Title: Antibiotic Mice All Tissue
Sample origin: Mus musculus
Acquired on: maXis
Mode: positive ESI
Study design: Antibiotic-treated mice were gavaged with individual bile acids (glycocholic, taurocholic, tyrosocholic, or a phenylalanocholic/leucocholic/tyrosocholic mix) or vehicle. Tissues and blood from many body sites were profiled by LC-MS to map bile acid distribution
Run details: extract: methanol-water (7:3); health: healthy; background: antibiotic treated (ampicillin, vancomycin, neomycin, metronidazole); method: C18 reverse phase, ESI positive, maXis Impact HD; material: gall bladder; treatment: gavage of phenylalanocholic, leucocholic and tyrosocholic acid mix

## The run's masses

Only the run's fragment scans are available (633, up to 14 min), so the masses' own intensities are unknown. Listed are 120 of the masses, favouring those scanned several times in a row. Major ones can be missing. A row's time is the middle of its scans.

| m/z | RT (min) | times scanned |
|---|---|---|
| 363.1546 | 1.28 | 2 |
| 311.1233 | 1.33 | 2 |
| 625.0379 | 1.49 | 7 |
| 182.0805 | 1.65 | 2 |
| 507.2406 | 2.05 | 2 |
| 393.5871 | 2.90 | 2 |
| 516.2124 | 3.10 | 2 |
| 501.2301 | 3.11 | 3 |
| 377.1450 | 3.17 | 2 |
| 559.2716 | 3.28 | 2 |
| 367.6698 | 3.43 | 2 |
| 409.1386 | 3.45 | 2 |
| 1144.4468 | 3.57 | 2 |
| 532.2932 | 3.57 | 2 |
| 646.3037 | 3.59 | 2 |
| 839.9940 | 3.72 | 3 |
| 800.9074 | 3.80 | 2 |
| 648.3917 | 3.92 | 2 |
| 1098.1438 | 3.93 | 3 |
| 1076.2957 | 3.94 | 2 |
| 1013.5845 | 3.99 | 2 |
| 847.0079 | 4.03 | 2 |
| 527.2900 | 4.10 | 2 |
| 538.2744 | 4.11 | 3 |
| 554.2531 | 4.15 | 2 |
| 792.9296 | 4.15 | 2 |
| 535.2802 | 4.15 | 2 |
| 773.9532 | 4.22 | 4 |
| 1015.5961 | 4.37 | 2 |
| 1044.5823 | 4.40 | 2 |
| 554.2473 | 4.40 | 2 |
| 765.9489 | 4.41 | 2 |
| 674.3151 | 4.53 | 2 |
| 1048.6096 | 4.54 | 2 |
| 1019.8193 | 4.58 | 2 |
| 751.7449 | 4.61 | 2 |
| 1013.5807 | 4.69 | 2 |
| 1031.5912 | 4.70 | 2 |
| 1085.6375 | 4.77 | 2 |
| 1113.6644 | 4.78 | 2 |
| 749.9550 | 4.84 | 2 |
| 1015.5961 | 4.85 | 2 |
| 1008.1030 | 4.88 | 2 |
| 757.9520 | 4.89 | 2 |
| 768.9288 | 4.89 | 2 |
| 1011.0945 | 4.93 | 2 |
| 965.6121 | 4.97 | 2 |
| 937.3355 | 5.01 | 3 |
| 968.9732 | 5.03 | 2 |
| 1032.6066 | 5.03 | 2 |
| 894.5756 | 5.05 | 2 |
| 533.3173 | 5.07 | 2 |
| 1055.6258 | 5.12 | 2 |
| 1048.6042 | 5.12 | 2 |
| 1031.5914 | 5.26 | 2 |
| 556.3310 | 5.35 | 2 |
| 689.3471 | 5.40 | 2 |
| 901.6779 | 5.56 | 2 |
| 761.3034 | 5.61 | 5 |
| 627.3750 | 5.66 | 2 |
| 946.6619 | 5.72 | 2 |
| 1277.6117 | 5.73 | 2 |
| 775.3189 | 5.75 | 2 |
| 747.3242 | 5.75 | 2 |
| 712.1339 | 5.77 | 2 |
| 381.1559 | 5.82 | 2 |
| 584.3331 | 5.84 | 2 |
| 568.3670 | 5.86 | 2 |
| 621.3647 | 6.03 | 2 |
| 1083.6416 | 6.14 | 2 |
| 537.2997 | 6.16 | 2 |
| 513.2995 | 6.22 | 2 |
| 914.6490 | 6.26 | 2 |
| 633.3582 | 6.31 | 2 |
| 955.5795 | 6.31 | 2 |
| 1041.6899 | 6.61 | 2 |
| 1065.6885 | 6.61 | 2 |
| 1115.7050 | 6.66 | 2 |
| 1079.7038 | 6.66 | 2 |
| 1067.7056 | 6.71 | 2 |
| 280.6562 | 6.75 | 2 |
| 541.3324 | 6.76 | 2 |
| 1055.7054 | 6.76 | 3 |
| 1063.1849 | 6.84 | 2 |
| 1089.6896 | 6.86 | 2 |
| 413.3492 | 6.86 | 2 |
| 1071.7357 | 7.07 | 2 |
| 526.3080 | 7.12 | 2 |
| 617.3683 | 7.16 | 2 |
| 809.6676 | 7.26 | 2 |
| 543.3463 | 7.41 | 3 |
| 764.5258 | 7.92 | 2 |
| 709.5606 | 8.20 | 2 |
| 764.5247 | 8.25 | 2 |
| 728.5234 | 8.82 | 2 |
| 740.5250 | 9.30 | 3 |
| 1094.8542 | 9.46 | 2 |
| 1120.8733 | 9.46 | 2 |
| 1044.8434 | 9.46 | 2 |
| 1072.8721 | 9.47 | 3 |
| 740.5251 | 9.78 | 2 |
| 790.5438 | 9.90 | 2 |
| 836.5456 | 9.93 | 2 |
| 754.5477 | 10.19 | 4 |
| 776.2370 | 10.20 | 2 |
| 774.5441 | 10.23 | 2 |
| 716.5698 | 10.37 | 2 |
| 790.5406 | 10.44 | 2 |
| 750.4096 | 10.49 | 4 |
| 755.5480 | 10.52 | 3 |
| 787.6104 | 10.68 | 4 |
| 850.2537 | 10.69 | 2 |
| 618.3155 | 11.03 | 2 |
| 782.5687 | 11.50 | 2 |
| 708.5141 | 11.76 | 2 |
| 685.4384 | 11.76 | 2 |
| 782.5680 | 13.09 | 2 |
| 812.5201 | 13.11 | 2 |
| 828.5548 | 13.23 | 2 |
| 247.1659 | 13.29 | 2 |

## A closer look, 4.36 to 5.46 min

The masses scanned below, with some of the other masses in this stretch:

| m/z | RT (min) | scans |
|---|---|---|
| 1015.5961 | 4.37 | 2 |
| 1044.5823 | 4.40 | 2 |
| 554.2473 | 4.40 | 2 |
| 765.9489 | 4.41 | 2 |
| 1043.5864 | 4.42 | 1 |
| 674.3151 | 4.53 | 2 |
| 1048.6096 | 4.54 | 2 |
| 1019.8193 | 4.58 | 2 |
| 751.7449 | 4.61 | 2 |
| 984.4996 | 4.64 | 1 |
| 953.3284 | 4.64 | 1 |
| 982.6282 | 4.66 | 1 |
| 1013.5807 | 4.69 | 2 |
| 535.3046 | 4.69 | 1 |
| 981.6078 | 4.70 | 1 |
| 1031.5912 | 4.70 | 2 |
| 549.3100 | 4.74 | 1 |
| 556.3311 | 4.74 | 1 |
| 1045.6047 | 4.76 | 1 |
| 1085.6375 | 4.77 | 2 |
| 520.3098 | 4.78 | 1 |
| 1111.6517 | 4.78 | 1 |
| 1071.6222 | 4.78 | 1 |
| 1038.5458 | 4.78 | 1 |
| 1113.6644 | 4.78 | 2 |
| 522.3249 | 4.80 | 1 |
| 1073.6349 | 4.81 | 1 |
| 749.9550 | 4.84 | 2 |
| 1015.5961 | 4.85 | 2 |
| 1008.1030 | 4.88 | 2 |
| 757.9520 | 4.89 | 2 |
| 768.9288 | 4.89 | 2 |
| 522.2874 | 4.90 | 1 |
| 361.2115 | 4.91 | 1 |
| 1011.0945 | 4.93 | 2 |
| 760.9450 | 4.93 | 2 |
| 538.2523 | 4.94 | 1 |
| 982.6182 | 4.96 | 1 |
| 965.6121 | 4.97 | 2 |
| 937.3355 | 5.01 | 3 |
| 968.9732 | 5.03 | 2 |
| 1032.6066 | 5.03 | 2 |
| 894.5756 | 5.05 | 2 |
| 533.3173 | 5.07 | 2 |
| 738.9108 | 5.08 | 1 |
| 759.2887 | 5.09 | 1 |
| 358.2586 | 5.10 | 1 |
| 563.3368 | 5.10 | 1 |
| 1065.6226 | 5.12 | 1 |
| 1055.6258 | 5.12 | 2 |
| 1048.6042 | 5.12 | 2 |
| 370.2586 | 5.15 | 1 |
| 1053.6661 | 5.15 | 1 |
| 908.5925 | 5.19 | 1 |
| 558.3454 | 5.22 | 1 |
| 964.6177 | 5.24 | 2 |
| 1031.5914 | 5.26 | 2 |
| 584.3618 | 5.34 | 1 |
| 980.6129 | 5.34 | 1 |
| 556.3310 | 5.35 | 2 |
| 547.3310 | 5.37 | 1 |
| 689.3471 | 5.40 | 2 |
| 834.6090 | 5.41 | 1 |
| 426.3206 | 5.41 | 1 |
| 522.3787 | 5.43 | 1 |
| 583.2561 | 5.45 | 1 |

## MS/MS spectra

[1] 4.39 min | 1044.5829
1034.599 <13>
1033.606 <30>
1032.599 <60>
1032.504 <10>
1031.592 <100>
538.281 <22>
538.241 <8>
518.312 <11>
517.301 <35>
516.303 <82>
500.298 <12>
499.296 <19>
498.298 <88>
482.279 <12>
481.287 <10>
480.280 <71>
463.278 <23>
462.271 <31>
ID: C52H90N3O14S2+; most likely C26H43NO7S as [2M+NH4]+. No structure assigned. (p = 0.72) Class: Steroids and steroid derivatives. Another ion of the same compound would help confirm this.

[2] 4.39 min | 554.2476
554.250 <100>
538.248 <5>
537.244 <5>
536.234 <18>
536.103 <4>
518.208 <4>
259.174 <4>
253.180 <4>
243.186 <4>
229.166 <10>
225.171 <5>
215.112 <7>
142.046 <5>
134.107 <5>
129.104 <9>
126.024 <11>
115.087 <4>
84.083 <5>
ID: Losses from the precursor: H2O to 536.234. Small ions: 115.087 C5H11N2O+. Tentative formulas, best first: C27H35F3N3O6+, score 0.11.

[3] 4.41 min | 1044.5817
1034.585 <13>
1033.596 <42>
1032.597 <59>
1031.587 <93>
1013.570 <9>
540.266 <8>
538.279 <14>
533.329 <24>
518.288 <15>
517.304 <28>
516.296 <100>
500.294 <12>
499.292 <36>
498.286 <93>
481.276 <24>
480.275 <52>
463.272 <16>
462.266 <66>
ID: Ion formula C52H90N3O14S2+; adduct and structure open. Another ion of the same compound would help confirm this. (p = 0.90)

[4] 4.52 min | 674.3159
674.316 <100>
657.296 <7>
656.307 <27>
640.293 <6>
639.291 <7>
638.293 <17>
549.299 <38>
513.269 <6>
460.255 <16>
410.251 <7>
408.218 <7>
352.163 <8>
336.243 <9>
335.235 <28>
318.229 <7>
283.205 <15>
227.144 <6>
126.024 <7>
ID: Formula only (level 4): ion C40H47F2NO4P+; adduct uncertain.
Annotated peaks:
  640.293 C39H44FNO4P+
  656.307 C40H45F2NO3P+
  657.296 C40H44F2O4P+
  674.316 C40H47F2NO4P+ precursor

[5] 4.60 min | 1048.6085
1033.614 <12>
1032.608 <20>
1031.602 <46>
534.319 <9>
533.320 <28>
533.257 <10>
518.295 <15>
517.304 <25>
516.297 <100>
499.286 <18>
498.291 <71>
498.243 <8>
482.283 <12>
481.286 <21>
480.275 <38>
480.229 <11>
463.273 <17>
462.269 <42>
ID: Ion formula C52H94N3O14S2+; adduct and structure open. Another ion of the same compound would help confirm this. (p = 0.96)

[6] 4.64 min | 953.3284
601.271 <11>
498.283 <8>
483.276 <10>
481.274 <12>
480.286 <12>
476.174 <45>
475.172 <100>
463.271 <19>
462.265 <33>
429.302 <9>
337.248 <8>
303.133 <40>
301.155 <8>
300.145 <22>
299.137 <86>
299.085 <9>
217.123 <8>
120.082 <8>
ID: Tentative composition C45H53N4O19+. (p = 0.75).
Annotated peaks:
  217.123 C14H17O2+
  299.137 C17H19N2O3+
  300.145 C14H22NO6+
  301.155 C17H21N2O3+
  303.133 C16H19N2O4+
  337.248 C19H33N2O3+

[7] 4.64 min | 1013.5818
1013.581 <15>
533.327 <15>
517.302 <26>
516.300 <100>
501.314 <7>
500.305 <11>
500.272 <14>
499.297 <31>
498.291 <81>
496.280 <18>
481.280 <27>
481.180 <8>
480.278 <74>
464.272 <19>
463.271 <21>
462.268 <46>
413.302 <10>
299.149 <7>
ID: Tentative composition C52H89N2O13S2+. Another ion of the same compound would help confirm this. (p = 0.57)

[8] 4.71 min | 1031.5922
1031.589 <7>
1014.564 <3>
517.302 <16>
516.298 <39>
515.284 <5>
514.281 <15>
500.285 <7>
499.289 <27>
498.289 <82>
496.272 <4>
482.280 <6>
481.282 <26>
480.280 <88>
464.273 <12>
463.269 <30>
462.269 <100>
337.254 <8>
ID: Ion formula C52H91N2O14S2+; adduct and structure open. (p = 1.00) Class: Steroids and steroid derivatives.

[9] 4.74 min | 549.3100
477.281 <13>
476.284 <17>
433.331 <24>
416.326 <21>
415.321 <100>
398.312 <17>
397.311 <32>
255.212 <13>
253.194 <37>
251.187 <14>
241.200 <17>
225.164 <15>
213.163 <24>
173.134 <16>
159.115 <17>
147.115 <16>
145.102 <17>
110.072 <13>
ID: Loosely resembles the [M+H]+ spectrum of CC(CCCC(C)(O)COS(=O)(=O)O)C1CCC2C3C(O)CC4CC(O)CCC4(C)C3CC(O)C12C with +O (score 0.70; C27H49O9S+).

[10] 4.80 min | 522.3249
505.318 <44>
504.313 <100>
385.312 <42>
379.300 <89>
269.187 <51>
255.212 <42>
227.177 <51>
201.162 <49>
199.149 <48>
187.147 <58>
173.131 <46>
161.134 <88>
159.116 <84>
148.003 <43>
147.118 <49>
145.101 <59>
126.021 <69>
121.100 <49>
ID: Ion formula C29H48NO5S+; adduct and structure open. (p = 0.98).
Annotated peaks:
  121.100 C9H13+
  126.021 C2H8NO3S+
  145.101 C11H13+
  159.116 C12H15+
  173.131 C13H17+
  187.147 C14H19+
  199.149 C15H19+
  201.162 C15H21+
  227.177 C17H23+
  504.313 C29H46NO4S+

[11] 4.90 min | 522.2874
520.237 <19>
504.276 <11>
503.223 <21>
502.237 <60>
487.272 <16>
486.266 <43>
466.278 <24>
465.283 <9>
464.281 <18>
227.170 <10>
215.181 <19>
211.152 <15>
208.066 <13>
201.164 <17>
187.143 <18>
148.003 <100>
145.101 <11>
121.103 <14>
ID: Ion formula C26H45NNaO6S+; adduct and structure open. (p = 1.00). Class: Steroids and steroid derivatives.
Annotated peaks:
  145.101 C11H13+
  201.164 C15H21+
  211.152 C13H23S+
  215.181 C13H27S+
  504.276 C26H43NNaO5S+

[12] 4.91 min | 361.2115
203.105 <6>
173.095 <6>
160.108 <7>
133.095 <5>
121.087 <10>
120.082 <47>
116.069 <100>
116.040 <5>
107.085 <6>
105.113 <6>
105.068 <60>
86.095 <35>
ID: C20H29N2O4+; most likely C20H28N2O4 as [M+H]+. No structure assigned. (p = 0.98). Class: Carboxylic acids and derivatives.
Annotated peaks:
  107.085 C8H11+
  116.069 C5H10NO2+
  120.082 C8H10N+
  173.095 C12H13O+
  203.105 C13H15O2+

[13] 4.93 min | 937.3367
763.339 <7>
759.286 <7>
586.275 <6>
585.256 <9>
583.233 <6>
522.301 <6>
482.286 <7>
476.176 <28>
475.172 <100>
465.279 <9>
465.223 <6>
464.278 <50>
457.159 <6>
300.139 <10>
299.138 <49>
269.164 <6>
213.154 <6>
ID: Tentatively Bilirubin diglucuronide, C=CC1=C(C)C(=Cc2[nH]c(Cc3[nH]c(C=C4NC(=O)C(C)=C4C=C)c(C)c3CCC(=O)OC3OC(C(=O)O)C(O)C(O)C3O)c(CCC(=O)OC3OC(C(=O)O)C(O)C(O)C3O)c2C)NC1=O or a related isomer (C45H52N4O18, [M+H]+). (p = 0.52). Class: Tetrapyrroles and derivatives.
Structure candidates for C45H52N4O18 [M+H]+, most likely first:
  Bilirubin diglucuronide, C=CC1=C(C)C(=Cc2[nH]c(Cc3[nH]c(C=C4NC(=O)C(C)=C4C=C)c(C)c3CCC(=O)OC3OC(C(=O)O)C(O)C(O)C3O)c(CCC(=O)OC3OC(C(=O)O)C(O)C(O)C3O)c2C)NC1=O 30%
  C=CC1=C(C)C(OC(=O)C2OC(O)C(O)C(O)C2O)=NC1=Cc1[nH]c(Cc2[nH]c(C=C3N=C(OC(=O)C4OC(O)C(O)C(O)C4O)C(C=C)=C3C)c(C)c2CCC(=O)O)c(CCC(=O)O)c1C 4%
  not listed 66%
Annotated peaks:
  269.164 C17H21N2O+
  299.138 C17H19N2O3+

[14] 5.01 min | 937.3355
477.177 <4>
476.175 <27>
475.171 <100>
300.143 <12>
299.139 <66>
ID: Tentatively Bilirubin diglucuronide, C=CC1=C(C)C(=Cc2[nH]c(Cc3[nH]c(C=C4NC(=O)C(C)=C4C=C)c(C)c3CCC(=O)OC3OC(C(=O)O)C(O)C(O)C3O)c(CCC(=O)OC3OC(C(=O)O)C(O)C(O)C3O)c2C)NC1=O or a related isomer (C45H52N4O18, [M+H]+). (p = 0.52). Class: Tetrapyrroles and derivatives.
Structure candidates for C45H52N4O18 [M+H]+, most likely first:
  Bilirubin diglucuronide, C=CC1=C(C)C(=Cc2[nH]c(Cc3[nH]c(C=C4NC(=O)C(C)=C4C=C)c(C)c3CCC(=O)OC3OC(C(=O)O)C(O)C(O)C3O)c(CCC(=O)OC3OC(C(=O)O)C(O)C(O)C3O)c2C)NC1=O 30%
  C=CC1=C(C)C(OC(=O)C2OC(O)C(O)C(O)C2O)=NC1=Cc1[nH]c(Cc2[nH]c(C=C3N=C(OC(=O)C4OC(O)C(O)C(O)C4O)C(C=C)=C3C)c(C)c2CCC(=O)O)c(CCC(=O)O)c1C 4%
  not listed 66%
Annotated peaks:
  299.139 C17H19N2O3+

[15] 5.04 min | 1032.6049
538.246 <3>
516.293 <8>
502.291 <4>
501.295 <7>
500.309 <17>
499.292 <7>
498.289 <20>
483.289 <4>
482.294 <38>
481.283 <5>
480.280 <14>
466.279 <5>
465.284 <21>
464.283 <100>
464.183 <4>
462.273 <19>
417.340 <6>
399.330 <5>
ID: Tentative composition C52H91N2O14S2+. The selected precursor is its M+1 isotope peak. (p = 0.66)

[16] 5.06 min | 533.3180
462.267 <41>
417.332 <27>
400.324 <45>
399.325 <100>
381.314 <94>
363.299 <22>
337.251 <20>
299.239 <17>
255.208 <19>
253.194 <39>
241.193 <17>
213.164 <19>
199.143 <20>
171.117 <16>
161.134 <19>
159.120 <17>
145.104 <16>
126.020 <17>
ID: CC(CCCC(C)(O)COS(=O)(=O)O)C1CCC2C3C(O)CC4CC(O)CCC4(C)C3CC(O)C12C or a close isomer (C27H48O8S, [M+H]+). (p = 0.92). Class: Steroids and steroid derivatives.
Annotated peaks:
  145.104 C8H17S+
  159.120 C9H19S+
  171.117 C13H15+
  213.164 C16H21+
  241.193 C18H25+
  253.194 C19H25+
  299.239 C18H35OS+
  337.251 C24H33O+
  399.325 C24H47O2S+

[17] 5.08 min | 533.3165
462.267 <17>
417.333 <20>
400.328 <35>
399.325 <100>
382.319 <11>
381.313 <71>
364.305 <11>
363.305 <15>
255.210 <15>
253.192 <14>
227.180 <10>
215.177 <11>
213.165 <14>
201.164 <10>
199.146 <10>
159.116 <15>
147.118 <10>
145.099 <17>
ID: [M+H]+ of C27H48O8S; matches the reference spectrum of CC(CCCC(C)(O)COS(=O)(=O)O)C1CCC2C3C(O)CC4CC(O)CCC4(C)C3CC(O)C12C.
Annotated peaks:
  147.118 C11H15+
  159.116 C12H15+
  201.164 C15H21+
  227.180 C17H23+
  255.210 C19H27+
  363.305 C24H43S+
  399.325 C24H47O2S+

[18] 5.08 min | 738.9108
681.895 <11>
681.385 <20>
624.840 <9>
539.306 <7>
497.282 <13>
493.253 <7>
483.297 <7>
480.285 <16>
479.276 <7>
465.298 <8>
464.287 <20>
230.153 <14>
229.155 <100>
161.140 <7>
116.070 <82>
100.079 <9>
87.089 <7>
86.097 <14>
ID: Small ions: 161.140 C6H17N4O+, 116.070 C5H10NO2+, 86.097 C5H12N+.

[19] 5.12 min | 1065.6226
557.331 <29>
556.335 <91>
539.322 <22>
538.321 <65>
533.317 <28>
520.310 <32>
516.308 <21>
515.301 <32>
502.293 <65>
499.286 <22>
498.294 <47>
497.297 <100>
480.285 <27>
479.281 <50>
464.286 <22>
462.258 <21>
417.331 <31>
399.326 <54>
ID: Elutes with scan 16, and the two masses fit one molecule, C27H48O8S, as [M+H]+ there and [2M+H]+ here. So this ion is probably C54H97O16S2+.

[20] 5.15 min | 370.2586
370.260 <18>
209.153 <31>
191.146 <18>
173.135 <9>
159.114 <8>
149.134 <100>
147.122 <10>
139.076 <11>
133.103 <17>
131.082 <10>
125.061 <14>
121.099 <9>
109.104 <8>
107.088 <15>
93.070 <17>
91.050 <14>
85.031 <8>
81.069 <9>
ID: Ion formula C20H36NO5+; adduct and structure open. This scan alone may not settle the call.

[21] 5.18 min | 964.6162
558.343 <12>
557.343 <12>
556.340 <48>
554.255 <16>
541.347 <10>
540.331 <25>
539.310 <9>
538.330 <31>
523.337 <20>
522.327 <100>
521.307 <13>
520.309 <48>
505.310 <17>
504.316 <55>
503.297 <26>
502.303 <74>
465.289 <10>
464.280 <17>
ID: Tentative composition C52H82N7O10+. Another ion of the same compound would help confirm this. (p = 0.59)

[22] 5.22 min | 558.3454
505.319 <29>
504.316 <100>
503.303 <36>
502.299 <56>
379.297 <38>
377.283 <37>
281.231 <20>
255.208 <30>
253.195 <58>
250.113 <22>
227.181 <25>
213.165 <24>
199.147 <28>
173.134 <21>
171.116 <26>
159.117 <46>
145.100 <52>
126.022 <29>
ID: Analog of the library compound (CC(CCC(O)C(C)C(=O)NCCS(=O)(=O)O)C1CCC2C3C(O)CC4CC(O)CCC4(C)C3CC(O)C12C); mass difference -15.9949, -O. (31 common, 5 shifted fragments) Ion C29H52NO7S+, neutral C29H51NO7S. Most simply one oxygen fewer (a deoxy form), position undetermined. The formula is firmer than the structure.
Annotated peaks:
  126.022 C2H8NO3S+
  145.100 C11H13+
  159.117 C12H15+
  171.116 C13H15+
  173.134 C13H17+
  199.147 C15H19+
  213.165 C16H21+
  253.195 C19H25+
  281.231 C18H33S+
  377.283 C27H37O+
  379.297 C27H39O+
  503.303 C26H47O7S+
  504.316 C29H46NO4S+

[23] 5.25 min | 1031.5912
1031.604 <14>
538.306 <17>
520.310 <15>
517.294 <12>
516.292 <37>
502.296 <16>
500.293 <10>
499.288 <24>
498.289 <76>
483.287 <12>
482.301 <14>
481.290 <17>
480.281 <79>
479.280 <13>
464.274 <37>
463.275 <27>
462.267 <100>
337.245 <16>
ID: Ion formula C52H91N2O14S2+; adduct and structure open. (p = 1.00) Class: Steroids and steroid derivatives.

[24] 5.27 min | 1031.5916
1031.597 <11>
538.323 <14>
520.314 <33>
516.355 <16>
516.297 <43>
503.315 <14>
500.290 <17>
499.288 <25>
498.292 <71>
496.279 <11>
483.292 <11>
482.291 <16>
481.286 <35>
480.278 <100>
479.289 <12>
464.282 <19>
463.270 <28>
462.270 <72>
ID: Ion formula C52H91N2O14S2+; adduct and structure open. (p = 0.93)

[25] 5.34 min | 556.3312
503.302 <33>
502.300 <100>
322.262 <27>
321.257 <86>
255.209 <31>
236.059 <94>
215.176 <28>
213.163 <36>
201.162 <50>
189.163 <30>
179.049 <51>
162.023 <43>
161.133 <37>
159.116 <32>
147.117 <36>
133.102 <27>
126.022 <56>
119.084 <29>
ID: Ion formula C29H50NO7S+; adduct and structure open. (p = 1.00). Class: Steroids and steroid derivatives.
Annotated peaks:
  119.084 C9H11+
  126.022 C2H8NO3S+
  147.117 C11H15+
  159.116 C12H15+
  161.133 C12H17+
  162.023 C5H8NO3S+
  179.049 C13H7O+
  189.163 C14H21+
  201.162 C15H21+
  213.163 C16H21+
  236.059 C8H14NO5S+
  255.209 C19H27+
  502.300 C29H44NO4S+

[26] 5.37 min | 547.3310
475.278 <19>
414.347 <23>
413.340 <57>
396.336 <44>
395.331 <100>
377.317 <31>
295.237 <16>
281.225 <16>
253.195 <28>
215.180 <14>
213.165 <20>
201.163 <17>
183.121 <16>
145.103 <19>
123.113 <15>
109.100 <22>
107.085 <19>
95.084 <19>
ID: C28H51O8S+; most likely C28H50O8S as [M+H]+. No structure assigned. (p = 0.92). Class: Steroids and steroid derivatives.
Annotated peaks:
  95.084 C7H11+
  107.085 C8H11+
  109.100 C8H13+
  183.121 C11H19S+
  201.163 C15H21+
  215.180 C16H23+
  253.195 C19H25+
  281.225 C21H29+
  395.331 C25H47OS+

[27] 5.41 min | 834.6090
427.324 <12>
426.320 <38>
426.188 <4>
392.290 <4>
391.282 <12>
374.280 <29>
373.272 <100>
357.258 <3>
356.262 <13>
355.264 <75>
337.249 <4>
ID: Ion formula C48H84NO10+; adduct and structure open. (p = 0.97). Class: Steroids and steroid derivatives.
Annotated peaks:
  355.264 C24H35O2+
  373.272 C24H37O3+
  391.282 C24H39O4+
  426.320 C24H44NO5+

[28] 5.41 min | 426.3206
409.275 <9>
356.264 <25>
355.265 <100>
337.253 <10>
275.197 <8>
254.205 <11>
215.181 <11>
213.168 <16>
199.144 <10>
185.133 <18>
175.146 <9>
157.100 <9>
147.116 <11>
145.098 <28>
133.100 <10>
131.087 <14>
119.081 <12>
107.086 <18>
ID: [M+NH4]+ of C24H40O5; probably cholic acid, CC(CCC(=O)O)C1CCC2C3C(O)CC4CC(O)CCC4(C)C3CC(O)C12C or a near isomer. (p = 0.89). Class: Steroids and steroid derivatives.
Structure candidates for C24H40O5 [M+NH4]+, most likely first:
  cholic acid, CC(CCC(=O)O)C1CCC2C3C(O)CC4CC(O)CCC4(C)C3CC(O)C12C 28%
  1,3,12-Trihydroxycholan-24-oic acid, CC(CCC(=O)O)C1CCC2C3CCC4CC(O)CC(O)C4(C)C3CC(O)C12C 9%
  avicholic acid, CC(CCC(=O)O)C1C(O)CC2C3C(O)CC4CC(O)CCC4(C)C3CCC21C 6%
  CC(CCC(=O)O)C1CC(O)C2C3CCC4CC(O)CCC4(C)C3C(O)CC12C 4%
  not listed 53%
Annotated peaks:
  107.086 C8H11+
  133.100 C10H13+
  147.116 C11H15+
  157.100 C12H13+
  175.146 C13H19+
  185.133 C14H17+
  337.253 C24H33O+
  355.265 C24H35O2+

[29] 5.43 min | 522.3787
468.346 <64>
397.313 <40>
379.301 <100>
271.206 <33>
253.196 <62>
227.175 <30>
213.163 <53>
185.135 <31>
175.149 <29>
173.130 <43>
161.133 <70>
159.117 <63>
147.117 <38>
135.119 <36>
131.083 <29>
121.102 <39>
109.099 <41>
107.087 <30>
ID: Tentative composition C30H52NO6+. (p = 0.56).
Annotated peaks:
  121.102 C9H13+
  147.117 C11H15+
  159.117 C12H15+
  161.133 C12H17+
  175.149 C13H19+
  213.163 C16H21+
  253.196 C19H25+
  271.206 C19H27O+
  379.301 C27H39O+
  397.313 C27H41O2+
  468.346 C30H46NO3+

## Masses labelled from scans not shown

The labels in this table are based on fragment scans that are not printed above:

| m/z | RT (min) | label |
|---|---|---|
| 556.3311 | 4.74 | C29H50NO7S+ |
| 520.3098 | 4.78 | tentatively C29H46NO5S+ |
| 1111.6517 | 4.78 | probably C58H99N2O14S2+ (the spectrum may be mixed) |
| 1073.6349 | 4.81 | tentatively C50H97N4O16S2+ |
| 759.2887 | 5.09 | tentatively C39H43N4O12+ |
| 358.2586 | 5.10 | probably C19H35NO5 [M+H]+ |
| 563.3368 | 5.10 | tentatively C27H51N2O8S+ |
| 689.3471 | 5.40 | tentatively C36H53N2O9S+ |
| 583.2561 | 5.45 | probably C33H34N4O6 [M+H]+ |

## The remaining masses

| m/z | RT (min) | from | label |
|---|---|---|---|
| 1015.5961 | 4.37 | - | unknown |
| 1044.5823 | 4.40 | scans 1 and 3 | probably C26H43NO7S [2M+NH4]+ |
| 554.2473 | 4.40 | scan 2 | unknown |
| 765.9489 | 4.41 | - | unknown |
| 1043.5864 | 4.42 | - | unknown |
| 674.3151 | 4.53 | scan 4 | C40H47F2NO4P+ |
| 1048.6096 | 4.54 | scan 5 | probably C52H94N3O14S2+ |
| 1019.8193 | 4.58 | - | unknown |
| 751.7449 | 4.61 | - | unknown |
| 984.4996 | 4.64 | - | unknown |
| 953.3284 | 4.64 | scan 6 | tentatively C45H53N4O19+ |
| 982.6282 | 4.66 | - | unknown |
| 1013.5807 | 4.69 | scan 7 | tentatively C52H89N2O13S2+ |
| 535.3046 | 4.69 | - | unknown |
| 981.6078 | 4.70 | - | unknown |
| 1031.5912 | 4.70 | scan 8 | C52H91N2O14S2+ |
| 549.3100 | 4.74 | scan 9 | unknown |
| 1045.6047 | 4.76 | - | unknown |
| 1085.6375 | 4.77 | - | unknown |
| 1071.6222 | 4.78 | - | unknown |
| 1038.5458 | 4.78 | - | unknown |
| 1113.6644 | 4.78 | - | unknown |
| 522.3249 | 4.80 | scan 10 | C29H48NO5S+ |
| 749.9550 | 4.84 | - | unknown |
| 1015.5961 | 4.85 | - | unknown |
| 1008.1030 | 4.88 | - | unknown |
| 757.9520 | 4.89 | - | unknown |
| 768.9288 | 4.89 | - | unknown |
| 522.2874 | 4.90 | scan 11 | C26H45NNaO6S+ |
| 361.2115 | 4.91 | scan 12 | probably C20H28N2O4 [M+H]+ |
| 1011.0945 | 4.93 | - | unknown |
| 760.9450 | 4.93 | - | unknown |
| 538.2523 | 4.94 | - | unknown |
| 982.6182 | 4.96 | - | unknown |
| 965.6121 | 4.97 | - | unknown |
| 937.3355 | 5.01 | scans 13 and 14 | tentatively Bilirubin diglucuronide or an isomer, C45H52N4O18 [M+H]+ |
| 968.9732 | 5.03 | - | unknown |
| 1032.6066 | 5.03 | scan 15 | perhaps an isotope peak of C52H91N2O14S2+ |
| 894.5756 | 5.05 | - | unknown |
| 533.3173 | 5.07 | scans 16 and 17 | CC(CCCC(C)(O)COS(=O)(=O)O)C1CCC2C3C(O)CC4CC(O)CCC4(C)C3CC(O)C12C or an isomer, C27H48O8S [M+H]+ |
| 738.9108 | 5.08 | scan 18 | unknown |
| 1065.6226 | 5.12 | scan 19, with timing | probably [2M+H]+ of the molecule that gives 533.3173 (C27H48O8S) |
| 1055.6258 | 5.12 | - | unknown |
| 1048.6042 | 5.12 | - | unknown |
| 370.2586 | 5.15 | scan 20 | probably C20H36NO5+ |
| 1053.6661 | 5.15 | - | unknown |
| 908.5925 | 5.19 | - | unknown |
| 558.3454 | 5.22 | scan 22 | C29H52NO7S+ |
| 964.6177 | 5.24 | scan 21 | tentatively C52H82N7O10+ |
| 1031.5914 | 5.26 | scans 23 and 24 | C52H91N2O14S2+ |
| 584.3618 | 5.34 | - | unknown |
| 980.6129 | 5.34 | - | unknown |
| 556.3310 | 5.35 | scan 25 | C29H50NO7S+ |
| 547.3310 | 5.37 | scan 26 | probably C28H50O8S [M+H]+ |
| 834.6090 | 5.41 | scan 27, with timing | probably [2M+NH4]+ of the molecule that gives 426.3206 (likely cholic acid or an isomer) |
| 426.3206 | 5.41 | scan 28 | likely cholic acid or an isomer, C24H40O5 [M+NH4]+ |
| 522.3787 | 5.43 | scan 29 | tentatively C30H52NO6+ |

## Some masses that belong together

- At 5.07 min, 2 masses probably come from one molecule, CC(CCCC(C)(O)COS(=O)(=O)O)C1CCC2C3C(O)CC4CC(O)CCC4(C)C3CC(O)C12C or an isomer (C27H48O8S): 533.3173 [M+H]+ and 1065.6226 [2M+H]+.
- At 5.41 min, 2 masses probably come from one molecule, likely cholic acid or an isomer (C24H40O5): 426.3206 [M+NH4]+ and 834.6090 [2M+NH4]+.